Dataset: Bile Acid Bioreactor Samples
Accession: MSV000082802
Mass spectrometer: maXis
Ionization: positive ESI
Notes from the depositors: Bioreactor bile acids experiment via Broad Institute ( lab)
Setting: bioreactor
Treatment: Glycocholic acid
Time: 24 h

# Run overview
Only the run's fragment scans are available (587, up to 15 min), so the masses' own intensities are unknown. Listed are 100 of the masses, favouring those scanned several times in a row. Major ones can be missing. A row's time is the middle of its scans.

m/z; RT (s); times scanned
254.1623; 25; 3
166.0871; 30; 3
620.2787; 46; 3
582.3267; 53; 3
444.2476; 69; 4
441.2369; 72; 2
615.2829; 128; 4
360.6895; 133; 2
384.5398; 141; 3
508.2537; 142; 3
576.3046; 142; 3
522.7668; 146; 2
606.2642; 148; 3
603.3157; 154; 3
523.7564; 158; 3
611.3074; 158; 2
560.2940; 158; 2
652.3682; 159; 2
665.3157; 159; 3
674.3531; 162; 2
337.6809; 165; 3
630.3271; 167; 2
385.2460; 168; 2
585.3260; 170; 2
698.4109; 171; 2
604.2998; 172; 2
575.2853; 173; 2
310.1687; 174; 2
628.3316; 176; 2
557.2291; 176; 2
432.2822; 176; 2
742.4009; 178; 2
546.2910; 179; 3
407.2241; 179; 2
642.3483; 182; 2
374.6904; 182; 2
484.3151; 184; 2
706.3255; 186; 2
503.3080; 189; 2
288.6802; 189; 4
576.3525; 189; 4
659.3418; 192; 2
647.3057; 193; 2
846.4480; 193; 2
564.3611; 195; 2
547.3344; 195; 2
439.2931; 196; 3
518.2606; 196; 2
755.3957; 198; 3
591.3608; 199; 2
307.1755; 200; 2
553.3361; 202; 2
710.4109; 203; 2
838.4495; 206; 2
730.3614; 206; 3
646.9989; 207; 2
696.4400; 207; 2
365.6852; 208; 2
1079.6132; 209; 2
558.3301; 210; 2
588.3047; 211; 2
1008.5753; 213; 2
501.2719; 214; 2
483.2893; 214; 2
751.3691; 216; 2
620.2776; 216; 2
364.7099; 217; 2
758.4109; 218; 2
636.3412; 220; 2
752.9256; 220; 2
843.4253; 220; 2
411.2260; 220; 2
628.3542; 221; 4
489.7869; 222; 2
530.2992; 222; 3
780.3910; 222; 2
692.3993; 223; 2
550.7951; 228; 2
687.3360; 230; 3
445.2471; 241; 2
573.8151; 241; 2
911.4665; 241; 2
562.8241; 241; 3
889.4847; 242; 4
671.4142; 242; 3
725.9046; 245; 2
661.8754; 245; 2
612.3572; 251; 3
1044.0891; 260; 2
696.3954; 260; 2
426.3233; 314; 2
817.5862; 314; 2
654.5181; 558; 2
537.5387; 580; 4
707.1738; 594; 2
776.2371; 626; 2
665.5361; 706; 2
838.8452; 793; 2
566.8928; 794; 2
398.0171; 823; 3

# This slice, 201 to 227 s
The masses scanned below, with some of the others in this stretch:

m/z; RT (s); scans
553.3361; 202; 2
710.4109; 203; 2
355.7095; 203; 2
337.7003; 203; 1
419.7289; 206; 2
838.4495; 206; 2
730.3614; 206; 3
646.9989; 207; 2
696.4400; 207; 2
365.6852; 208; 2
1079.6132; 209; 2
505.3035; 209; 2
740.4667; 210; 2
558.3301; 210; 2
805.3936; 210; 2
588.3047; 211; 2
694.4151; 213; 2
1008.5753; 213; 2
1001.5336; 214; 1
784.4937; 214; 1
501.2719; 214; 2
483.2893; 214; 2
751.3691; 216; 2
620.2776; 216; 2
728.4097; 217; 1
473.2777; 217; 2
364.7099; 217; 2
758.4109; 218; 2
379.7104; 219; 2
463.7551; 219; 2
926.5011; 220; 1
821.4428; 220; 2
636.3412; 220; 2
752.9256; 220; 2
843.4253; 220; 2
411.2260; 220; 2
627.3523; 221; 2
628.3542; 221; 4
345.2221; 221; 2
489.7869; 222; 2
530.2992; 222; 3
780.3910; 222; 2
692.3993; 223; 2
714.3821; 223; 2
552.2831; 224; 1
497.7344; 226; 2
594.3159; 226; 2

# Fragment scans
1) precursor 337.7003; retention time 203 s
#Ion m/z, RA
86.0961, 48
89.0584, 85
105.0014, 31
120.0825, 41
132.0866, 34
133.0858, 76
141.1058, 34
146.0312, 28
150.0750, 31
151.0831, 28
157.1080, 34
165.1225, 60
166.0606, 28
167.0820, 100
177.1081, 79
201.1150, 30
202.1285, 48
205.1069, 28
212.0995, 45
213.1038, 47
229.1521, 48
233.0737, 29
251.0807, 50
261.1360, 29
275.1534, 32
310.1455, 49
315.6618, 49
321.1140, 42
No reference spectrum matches. No formula scored well. Small ions: 89.0584 C4H9O2+, 86.0961 C5H12N+. Commonly read as 89.0584 (polyethylene glycol unit), 86.0961 (leucine or isoleucine immonium), though other structures fit.

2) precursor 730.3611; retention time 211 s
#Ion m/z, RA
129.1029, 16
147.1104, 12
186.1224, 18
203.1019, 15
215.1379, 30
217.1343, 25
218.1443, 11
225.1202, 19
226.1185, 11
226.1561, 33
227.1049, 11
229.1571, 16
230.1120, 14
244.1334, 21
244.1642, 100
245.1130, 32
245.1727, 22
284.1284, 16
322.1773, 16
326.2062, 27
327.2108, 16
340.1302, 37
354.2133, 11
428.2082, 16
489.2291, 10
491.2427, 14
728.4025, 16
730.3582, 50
Likely formula C35H51N7O8S ([M+H]+, ion C35H52N7O8S+). This scan alone may not settle the call.
Chance of each structure for C35H51N7O8S [M+H]+:
- CSCCC(NC(=O)C1CCC(=O)N1)C(=O)N1CCCC1C(=O)NC(Cc1ccccc1)C(=O)N1CCCC1C(=O)NC(CCCCN)C(=O)O (in silico), p=19%
- none of these, p=81%
Peak formulas, by exact mass:
- 129.1029: C6H13N2O+
- 186.1224: C8H16N3O2+
- 215.1379: C10H19N2O3+
- 218.1443: C8H20N5S+
- 225.1202: C6H17N4O5+
- 226.1185: C10H16N3O3+
- 226.1561: C11H20N3O2+
- 244.1642: C11H22N3O3+
- 730.3582: precursor

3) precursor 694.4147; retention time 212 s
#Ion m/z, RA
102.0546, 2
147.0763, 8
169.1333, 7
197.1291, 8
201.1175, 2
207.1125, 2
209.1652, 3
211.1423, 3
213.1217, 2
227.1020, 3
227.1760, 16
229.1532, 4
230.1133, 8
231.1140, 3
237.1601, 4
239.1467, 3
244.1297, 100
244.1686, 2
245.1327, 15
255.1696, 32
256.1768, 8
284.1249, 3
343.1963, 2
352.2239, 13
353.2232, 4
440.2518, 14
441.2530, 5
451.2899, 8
Likely formula C33H55N7O9 ([M+H]+, ion C33H56N7O9+).
Peak formulas, by exact mass:
- 147.0763: C5H11N2O3+
- 169.1333: C9H17N2O+
- 197.1291: C10H17N2O2+
- 227.1760: C12H23N2O2+
- 255.1696: C13H23N2O3+
- 256.1768: C11H22N5O2+

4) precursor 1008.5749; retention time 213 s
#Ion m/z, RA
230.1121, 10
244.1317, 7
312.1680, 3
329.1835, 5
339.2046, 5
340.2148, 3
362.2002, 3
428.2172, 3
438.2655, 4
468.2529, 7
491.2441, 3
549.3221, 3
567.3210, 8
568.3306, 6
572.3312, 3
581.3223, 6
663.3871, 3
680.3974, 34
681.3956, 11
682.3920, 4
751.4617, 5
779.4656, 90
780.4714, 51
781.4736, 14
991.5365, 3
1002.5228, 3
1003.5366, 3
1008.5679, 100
Tentatively CCC(C)C(NC(=O)C(CCC(=O)O)NC(=O)C(CC(C)C)NC(=O)C(CCC(N)=O)NC(=O)C1CCCN1C(=O)C(N)C(C)C)C(=O)NC(C(=O)N1CCCC1C(=O)NC(CC(N)=O)C(=O)O)C(C)C or a related isomer (C46H77N11O14, [M+H]+).
Chance of each structure for C46H77N11O14 [M+H]+:
- CCC(C)C(NC(=O)C(CCC(=O)O)NC(=O)C(CC(C)C)NC(=O)C(CCC(N)=O)NC(=O)C1CCCN1C(=O)C(N)C(C)C)C(=O)NC(C(=O)N1CCCC1C(=O)NC(CC(N)=O)C(=O)O)C(C)C, p=41%
- none of these, p=59%

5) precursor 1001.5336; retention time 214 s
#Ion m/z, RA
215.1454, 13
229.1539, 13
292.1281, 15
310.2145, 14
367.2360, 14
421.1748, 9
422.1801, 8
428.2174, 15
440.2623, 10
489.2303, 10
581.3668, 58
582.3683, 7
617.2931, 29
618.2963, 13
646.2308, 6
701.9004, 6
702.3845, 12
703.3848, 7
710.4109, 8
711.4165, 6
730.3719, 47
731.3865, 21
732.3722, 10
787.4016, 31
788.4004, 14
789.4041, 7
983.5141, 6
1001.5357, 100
Tentatively CC(C)CC(NC(=O)C(NC(=O)C1CCCN1C(=O)C(CCC(=O)O)NC(=O)C(CCC(N)=O)NC(=O)C(N)Cc1ccc(O)cc1)C(C)C)C(=O)NCC(=O)N1CCCC1C(=O)NC(C(=O)O)C(C)C or a related isomer (C47H72N10O14, [M+H]+). This scan alone may not settle the call.
Chance of each structure for C47H72N10O14 [M+H]+:
- CC(C)CC(NC(=O)C(NC(=O)C1CCCN1C(=O)C(CCC(=O)O)NC(=O)C(CCC(N)=O)NC(=O)C(N)Cc1ccc(O)cc1)C(C)C)C(=O)NCC(=O)N1CCCC1C(=O)NC(C(=O)O)C(C)C, p=31%
- none of these, p=69%
Peak formulas, by exact mass:
- 983.5141: C47H71N10O13+ (loss of H2O)
- 1001.5357: precursor

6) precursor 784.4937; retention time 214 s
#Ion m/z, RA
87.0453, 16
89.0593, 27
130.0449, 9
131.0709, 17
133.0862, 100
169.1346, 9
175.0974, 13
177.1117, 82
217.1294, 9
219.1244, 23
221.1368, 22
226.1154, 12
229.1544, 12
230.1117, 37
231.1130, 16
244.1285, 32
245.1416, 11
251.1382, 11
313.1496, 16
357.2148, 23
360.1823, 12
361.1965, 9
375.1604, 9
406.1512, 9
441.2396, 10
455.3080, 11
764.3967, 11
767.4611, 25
Tentative composition C34H74NO18+.
Peak formulas, by exact mass:
- 87.0453: C4H7O2+
- 89.0593: C4H9O2+
- 131.0709: C6H11O3+
- 133.0862: C6H13O3+
- 175.0974: C8H15O4+
- 177.1117: C8H17O4+
- 219.1244: C10H19O5+
- 221.1368: C10H21O5+
- 313.1496: C12H25O9+
- 767.4611: C34H71O18+ (loss of NH3)

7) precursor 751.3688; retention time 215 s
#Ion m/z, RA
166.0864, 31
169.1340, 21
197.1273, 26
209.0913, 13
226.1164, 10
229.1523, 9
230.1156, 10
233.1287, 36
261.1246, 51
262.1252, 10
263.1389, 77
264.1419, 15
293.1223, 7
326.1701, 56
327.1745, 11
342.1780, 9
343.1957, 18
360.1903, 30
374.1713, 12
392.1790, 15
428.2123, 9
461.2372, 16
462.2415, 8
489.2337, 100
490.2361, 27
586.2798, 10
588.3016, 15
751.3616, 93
Likely CC(C)C(NC(=O)C1CCCN1C(=O)C(N)Cc1ccc(O)cc1)C(=O)NC(CCC(=O)O)C(=O)N1CCCC1C(=O)NC(Cc1ccccc1)C(=O)O or a close isomer (C38H50N6O10, [M+H]+). Class: Carboxylic acids and derivatives.
Peak formulas, by exact mass:
- 166.0864: C9H12NO2+
- 169.1340: C9H17N2O+
- 197.1273: C10H17N2O2+
- 209.0913: C10H13N2O3+
- 229.1523: C11H21N2O3+
- 233.1287: C13H17N2O2+
- 263.1389: C14H19N2O3+
- 751.3616: precursor

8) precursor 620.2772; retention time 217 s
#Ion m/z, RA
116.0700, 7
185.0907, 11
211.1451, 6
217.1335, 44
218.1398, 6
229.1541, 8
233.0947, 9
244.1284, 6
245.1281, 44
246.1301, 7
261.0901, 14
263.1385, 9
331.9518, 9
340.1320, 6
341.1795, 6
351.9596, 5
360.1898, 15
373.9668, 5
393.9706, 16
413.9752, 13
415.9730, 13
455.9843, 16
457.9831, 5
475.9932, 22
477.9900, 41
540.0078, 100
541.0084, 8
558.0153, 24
Likely formula C29H41N5O8S ([M+H]+, ion C29H42N5O8S+). Much of the strong signal is not assigned to this ion.

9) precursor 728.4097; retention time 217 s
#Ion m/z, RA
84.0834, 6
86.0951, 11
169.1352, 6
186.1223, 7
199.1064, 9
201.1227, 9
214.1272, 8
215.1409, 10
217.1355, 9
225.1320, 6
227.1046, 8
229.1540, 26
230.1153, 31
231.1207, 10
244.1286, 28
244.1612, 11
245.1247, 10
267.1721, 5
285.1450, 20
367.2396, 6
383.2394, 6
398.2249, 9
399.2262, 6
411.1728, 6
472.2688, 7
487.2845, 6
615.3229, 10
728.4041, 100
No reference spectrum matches. No formula scored well. Small ions: 169.1352 C9H17N2O+, 86.0951 C5H12N+. Commonly read as 86.0951 (leucine or isoleucine immonium), though other structures fit.

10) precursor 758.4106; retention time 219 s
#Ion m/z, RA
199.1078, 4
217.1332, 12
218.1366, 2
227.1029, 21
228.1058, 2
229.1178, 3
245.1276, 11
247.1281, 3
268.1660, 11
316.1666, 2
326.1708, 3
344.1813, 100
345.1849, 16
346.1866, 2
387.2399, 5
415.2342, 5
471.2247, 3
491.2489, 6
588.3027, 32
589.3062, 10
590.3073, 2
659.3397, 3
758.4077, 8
Likely formula C37H55N7O10 ([M+H]+, ion C37H56N7O10+). Class: Carboxylic acids and derivatives.
Chance of each structure for C37H55N7O10 [M+H]+:
- CC(NC(=O)C(N)C(C)C)C(=O)N1CCCC1C(=O)NC(Cc1ccccc1)C(=O)N1CCCC1C(=O)NC(CCC(=O)O)C(=O)NC(C(=O)O)C(C)C (in silico), p=22%
- none of these, p=78%
Peak formulas, by exact mass:
- 199.1078: C9H15N2O3+
- 217.1332: C13H17N2O+
- 245.1276: C14H17N2O2+
- 268.1660: C13H22N3O3+
- 758.4077: precursor

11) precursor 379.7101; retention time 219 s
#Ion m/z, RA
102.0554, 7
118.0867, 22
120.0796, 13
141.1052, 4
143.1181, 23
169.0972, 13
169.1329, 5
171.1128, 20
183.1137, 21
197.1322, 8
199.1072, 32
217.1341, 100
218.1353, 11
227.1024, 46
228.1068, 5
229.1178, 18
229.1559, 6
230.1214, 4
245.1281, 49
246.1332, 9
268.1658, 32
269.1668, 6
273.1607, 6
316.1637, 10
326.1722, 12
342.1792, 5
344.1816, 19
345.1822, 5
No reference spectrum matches. No formula scored well. Small ions: 118.0867 C5H12NO2+, 102.0554 C4H8NO2+.

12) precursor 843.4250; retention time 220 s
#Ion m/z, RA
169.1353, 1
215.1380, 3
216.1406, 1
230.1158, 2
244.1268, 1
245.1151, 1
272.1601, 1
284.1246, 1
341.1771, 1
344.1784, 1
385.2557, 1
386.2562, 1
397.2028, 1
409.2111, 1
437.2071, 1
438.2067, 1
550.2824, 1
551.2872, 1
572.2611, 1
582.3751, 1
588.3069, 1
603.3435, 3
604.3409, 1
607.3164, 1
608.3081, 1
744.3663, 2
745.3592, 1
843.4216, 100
Likely formula C38H60N8O12 ([M+Na]+, ion C38H60N8NaO12+). Another ion of the same compound would help confirm this.
Peak formulas, by exact mass:
- 169.1353: C9H17N2O+
- 843.4216: precursor

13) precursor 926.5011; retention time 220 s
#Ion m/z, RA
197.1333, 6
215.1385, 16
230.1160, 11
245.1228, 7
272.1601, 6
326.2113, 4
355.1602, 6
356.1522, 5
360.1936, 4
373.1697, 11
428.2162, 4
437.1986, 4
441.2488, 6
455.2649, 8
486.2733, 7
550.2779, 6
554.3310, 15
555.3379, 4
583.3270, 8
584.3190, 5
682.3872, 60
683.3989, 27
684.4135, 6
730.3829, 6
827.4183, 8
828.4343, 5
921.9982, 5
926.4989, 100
Likely formula C45H67N9O12 ([M+H]+, ion C45H68N9O12+). This scan alone may not settle the call.
Peak formulas, by exact mass:
- 827.4183: C41H59N6O12+ (loss of C4H9N3)
- 926.4989: precursor

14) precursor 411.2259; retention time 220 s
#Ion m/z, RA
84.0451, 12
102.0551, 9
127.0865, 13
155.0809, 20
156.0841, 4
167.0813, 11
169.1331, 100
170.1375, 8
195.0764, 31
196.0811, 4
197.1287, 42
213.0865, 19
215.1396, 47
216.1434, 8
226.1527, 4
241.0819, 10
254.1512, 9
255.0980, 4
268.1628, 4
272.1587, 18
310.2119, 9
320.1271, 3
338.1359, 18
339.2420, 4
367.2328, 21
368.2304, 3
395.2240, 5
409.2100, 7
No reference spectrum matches. No formula scored well. Mass differences fit CO2 to 367.2328. Small ions: 102.0551 C4H8NO2+, 84.0451 C4H6NO+.

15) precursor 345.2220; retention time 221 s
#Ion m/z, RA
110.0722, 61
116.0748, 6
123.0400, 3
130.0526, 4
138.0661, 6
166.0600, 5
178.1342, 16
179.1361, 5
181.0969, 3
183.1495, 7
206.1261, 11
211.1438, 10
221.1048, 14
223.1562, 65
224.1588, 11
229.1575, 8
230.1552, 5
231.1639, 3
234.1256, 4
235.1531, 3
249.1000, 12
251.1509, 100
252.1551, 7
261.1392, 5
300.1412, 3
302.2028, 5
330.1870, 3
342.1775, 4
Likely magnesium adduct ion: MgC13H34N2O5Na+.

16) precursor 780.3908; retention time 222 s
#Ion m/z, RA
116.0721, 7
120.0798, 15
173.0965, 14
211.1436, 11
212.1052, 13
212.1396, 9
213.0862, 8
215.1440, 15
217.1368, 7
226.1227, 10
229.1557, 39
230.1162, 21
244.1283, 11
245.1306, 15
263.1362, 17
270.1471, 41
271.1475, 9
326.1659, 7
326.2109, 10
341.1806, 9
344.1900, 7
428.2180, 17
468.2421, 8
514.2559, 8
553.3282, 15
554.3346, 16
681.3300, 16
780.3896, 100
Appears at about the same time as scan 10, and together they fit one molecule, C37H55N7O10, as [M+H]+ there and [M+Na]+ here. So this ion is probably C37H55N7NaO10+.
Peak formulas, by exact mass:
- 116.0721: C5H10NO2+
- 173.0965: C12H13O+
- 215.1440: C15H19O+
- 780.3896: precursor

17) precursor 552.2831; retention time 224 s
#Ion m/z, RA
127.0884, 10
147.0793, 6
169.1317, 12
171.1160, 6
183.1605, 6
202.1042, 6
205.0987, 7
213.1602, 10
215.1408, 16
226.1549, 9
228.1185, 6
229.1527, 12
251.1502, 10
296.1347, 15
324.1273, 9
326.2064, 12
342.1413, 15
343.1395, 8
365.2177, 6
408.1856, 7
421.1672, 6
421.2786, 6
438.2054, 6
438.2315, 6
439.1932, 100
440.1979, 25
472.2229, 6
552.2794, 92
Likely formula C27H39N5O6 ([M+Na]+, ion C27H39N5NaO6+). This scan alone may not settle the call.
Chance of each structure for C27H39N5O6 [M+Na]+:
- CCC(C)C(NC(=O)C1CCCN1C(=O)C(Cc1ccccc1)NC(=O)C1CCCN1C(=O)CN)C(=O)O, p=39%
- CC(C)CC(NC(=O)C1CCCN1C(=O)C(Cc1ccccc1)NC(=O)C1CCCN1C(=O)CN)C(=O)O, p=9%
- none of these, p=52%
Peak formulas, by exact mass:
- 127.0884: C6H11N2O+
- 183.1605: C9H19N4+
- 438.2054: C24H28N3O5+
- 552.2794: precursor

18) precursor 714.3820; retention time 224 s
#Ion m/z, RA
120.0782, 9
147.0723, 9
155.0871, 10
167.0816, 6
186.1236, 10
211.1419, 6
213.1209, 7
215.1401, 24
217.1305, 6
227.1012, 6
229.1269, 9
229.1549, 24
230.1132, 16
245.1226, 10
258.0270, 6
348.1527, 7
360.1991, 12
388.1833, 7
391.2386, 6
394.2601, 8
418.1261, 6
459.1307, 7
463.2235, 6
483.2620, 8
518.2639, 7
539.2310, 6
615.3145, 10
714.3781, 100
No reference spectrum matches. No formula scored well.

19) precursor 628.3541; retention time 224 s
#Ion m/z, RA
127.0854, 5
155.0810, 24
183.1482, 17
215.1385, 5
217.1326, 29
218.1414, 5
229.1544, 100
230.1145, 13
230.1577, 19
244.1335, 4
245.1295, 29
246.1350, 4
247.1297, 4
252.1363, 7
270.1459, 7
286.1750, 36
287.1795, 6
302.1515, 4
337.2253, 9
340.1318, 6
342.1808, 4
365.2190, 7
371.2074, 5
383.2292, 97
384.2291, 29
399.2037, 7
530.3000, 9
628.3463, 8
Tentatively Isoleucine, L-prolyl-phenylalanyl-prolylglycyl-prolyl-, CCC(C)C(NC(=O)C1CCCN1C(=O)CNC(=O)C1CCCN1C(=O)C(Cc1ccccc1)NC(=O)C1CCCN1)C(=O)O or a related isomer (C32H46N6O7, [M+H]+). Class: Polypeptides. What was isolated is the M+1 isotope of that ion.

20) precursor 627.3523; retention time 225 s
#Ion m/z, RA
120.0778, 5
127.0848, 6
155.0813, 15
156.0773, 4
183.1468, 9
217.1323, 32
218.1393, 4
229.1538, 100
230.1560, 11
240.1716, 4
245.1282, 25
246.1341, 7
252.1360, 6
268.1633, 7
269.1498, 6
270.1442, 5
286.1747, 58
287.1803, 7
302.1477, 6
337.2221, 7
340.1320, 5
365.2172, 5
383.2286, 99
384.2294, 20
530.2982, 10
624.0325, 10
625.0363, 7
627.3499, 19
Tentatively Isoleucine, L-prolyl-phenylalanyl-prolylglycyl-prolyl-, CCC(C)C(NC(=O)C1CCCN1C(=O)CNC(=O)C1CCCN1C(=O)C(Cc1ccccc1)NC(=O)C1CCCN1)C(=O)O or a related isomer (C32H46N6O7, [M+H]+). Class: Polypeptides.
Peak formulas, by exact mass:
- 120.0778: C3H10N3O2+
- 155.0813: C7H11N2O2+
- 217.1323: C13H17N2O+
- 229.1538: C11H21N2O3+
- 245.1282: C14H17N2O2+
- 270.1442: C12H20N3O4+
- 530.2982: C27H40N5O6+ (loss of C5H7NO)
- 627.3499: precursor

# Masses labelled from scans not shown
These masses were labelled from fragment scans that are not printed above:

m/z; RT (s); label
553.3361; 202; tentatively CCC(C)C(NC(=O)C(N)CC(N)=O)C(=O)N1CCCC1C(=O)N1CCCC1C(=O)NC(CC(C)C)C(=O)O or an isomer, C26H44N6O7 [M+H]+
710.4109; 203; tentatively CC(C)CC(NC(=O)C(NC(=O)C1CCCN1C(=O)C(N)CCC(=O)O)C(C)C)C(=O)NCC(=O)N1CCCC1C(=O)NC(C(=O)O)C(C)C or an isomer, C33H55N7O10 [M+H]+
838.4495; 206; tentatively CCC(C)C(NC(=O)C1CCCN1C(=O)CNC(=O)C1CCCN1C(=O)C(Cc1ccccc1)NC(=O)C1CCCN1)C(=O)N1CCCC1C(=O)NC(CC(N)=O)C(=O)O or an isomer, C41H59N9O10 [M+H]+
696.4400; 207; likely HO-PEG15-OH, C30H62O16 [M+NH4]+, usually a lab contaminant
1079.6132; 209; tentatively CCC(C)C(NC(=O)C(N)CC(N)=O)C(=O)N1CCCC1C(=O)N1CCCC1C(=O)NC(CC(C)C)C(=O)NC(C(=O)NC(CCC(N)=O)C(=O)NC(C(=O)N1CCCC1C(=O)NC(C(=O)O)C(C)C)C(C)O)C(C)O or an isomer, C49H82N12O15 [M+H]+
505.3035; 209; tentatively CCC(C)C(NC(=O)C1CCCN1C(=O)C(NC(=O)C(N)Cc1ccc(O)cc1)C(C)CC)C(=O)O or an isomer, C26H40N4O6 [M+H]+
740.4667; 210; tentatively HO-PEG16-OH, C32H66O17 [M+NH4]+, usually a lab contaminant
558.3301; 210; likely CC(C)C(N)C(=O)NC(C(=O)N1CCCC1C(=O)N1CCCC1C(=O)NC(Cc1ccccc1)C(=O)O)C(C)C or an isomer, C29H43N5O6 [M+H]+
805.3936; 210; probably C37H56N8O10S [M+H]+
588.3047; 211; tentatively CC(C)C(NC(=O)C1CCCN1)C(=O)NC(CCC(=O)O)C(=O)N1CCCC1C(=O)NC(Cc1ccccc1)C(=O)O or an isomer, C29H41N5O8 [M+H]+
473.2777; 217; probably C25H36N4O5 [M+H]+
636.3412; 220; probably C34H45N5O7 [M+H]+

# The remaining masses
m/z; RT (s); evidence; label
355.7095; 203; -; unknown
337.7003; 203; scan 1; unknown
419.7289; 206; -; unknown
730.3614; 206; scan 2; probably C35H51N7O8S [M+H]+
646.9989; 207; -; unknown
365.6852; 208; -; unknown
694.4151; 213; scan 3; probably C33H55N7O9 [M+H]+
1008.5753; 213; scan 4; tentatively CCC(C)C(NC(=O)C(CCC(=O)O)NC(=O)C(CC(C)C)NC(=O)C(CCC(N)=O)NC(=O)C1CCCN1C(=O)C(N)C(C)C)C(=O)NC(C(=O)N1CCCC1C(=O)NC(CC(N)=O)C(=O)O)C(C)C or an isomer, C46H77N11O14 [M+H]+
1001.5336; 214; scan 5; tentatively CC(C)CC(NC(=O)C(NC(=O)C1CCCN1C(=O)C(CCC(=O)O)NC(=O)C(CCC(N)=O)NC(=O)C(N)Cc1ccc(O)cc1)C(C)C)C(=O)NCC(=O)N1CCCC1C(=O)NC(C(=O)O)C(C)C or an isomer, C47H72N10O14 [M+H]+
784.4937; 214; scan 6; tentatively C34H74NO18+
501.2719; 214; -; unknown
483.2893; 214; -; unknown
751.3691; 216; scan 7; likely CC(C)C(NC(=O)C1CCCN1C(=O)C(N)Cc1ccc(O)cc1)C(=O)NC(CCC(=O)O)C(=O)N1CCCC1C(=O)NC(Cc1ccccc1)C(=O)O or an isomer, C38H50N6O10 [M+H]+
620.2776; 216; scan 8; probably C29H41N5O8S [M+H]+ (the spectrum may be mixed)
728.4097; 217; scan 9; unknown
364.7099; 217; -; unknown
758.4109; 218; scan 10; probably C37H55N7O10 [M+H]+
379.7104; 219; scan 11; unknown
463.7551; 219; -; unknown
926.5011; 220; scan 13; probably C45H67N9O12 [M+H]+
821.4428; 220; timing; probably [M+H]+ of the molecule that gives 843.4253 (C38H60N8O12)
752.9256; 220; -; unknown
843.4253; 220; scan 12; probably C38H60N8O12 [M+Na]+
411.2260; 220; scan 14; unknown
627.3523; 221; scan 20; tentatively Isoleucine, L-prolyl-phenylalanyl-prolylglycyl-prolyl- or an isomer, C32H46N6O7 [M+H]+
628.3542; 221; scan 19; perhaps an isotope peak of C32H47N6O7+
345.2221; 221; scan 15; probably a magnesium adduct ion
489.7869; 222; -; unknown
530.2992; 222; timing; probably [M+H]+ of the molecule that gives 552.2831 (C27H39N5O6)
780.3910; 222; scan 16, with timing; probably [M+Na]+ of the molecule that gives 758.4109 (C37H55N7O10)
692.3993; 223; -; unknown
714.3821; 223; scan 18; unknown
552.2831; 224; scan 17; probably C27H39N5O6 [M+Na]+
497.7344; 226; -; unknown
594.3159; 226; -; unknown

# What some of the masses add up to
- At 218 s, 2 masses probably come from one molecule, C37H55N7O10: 758.4109 [M+H]+ and 780.3910 [M+Na]+.
- At 220 s, 2 masses probably come from one molecule, C38H60N8O12: 843.4253 [M+Na]+ and 821.4428 [M+H]+.
- At 224 s, 2 masses probably come from one molecule, C27H39N5O6: 552.2831 [M+Na]+ and 530.2992 [M+H]+.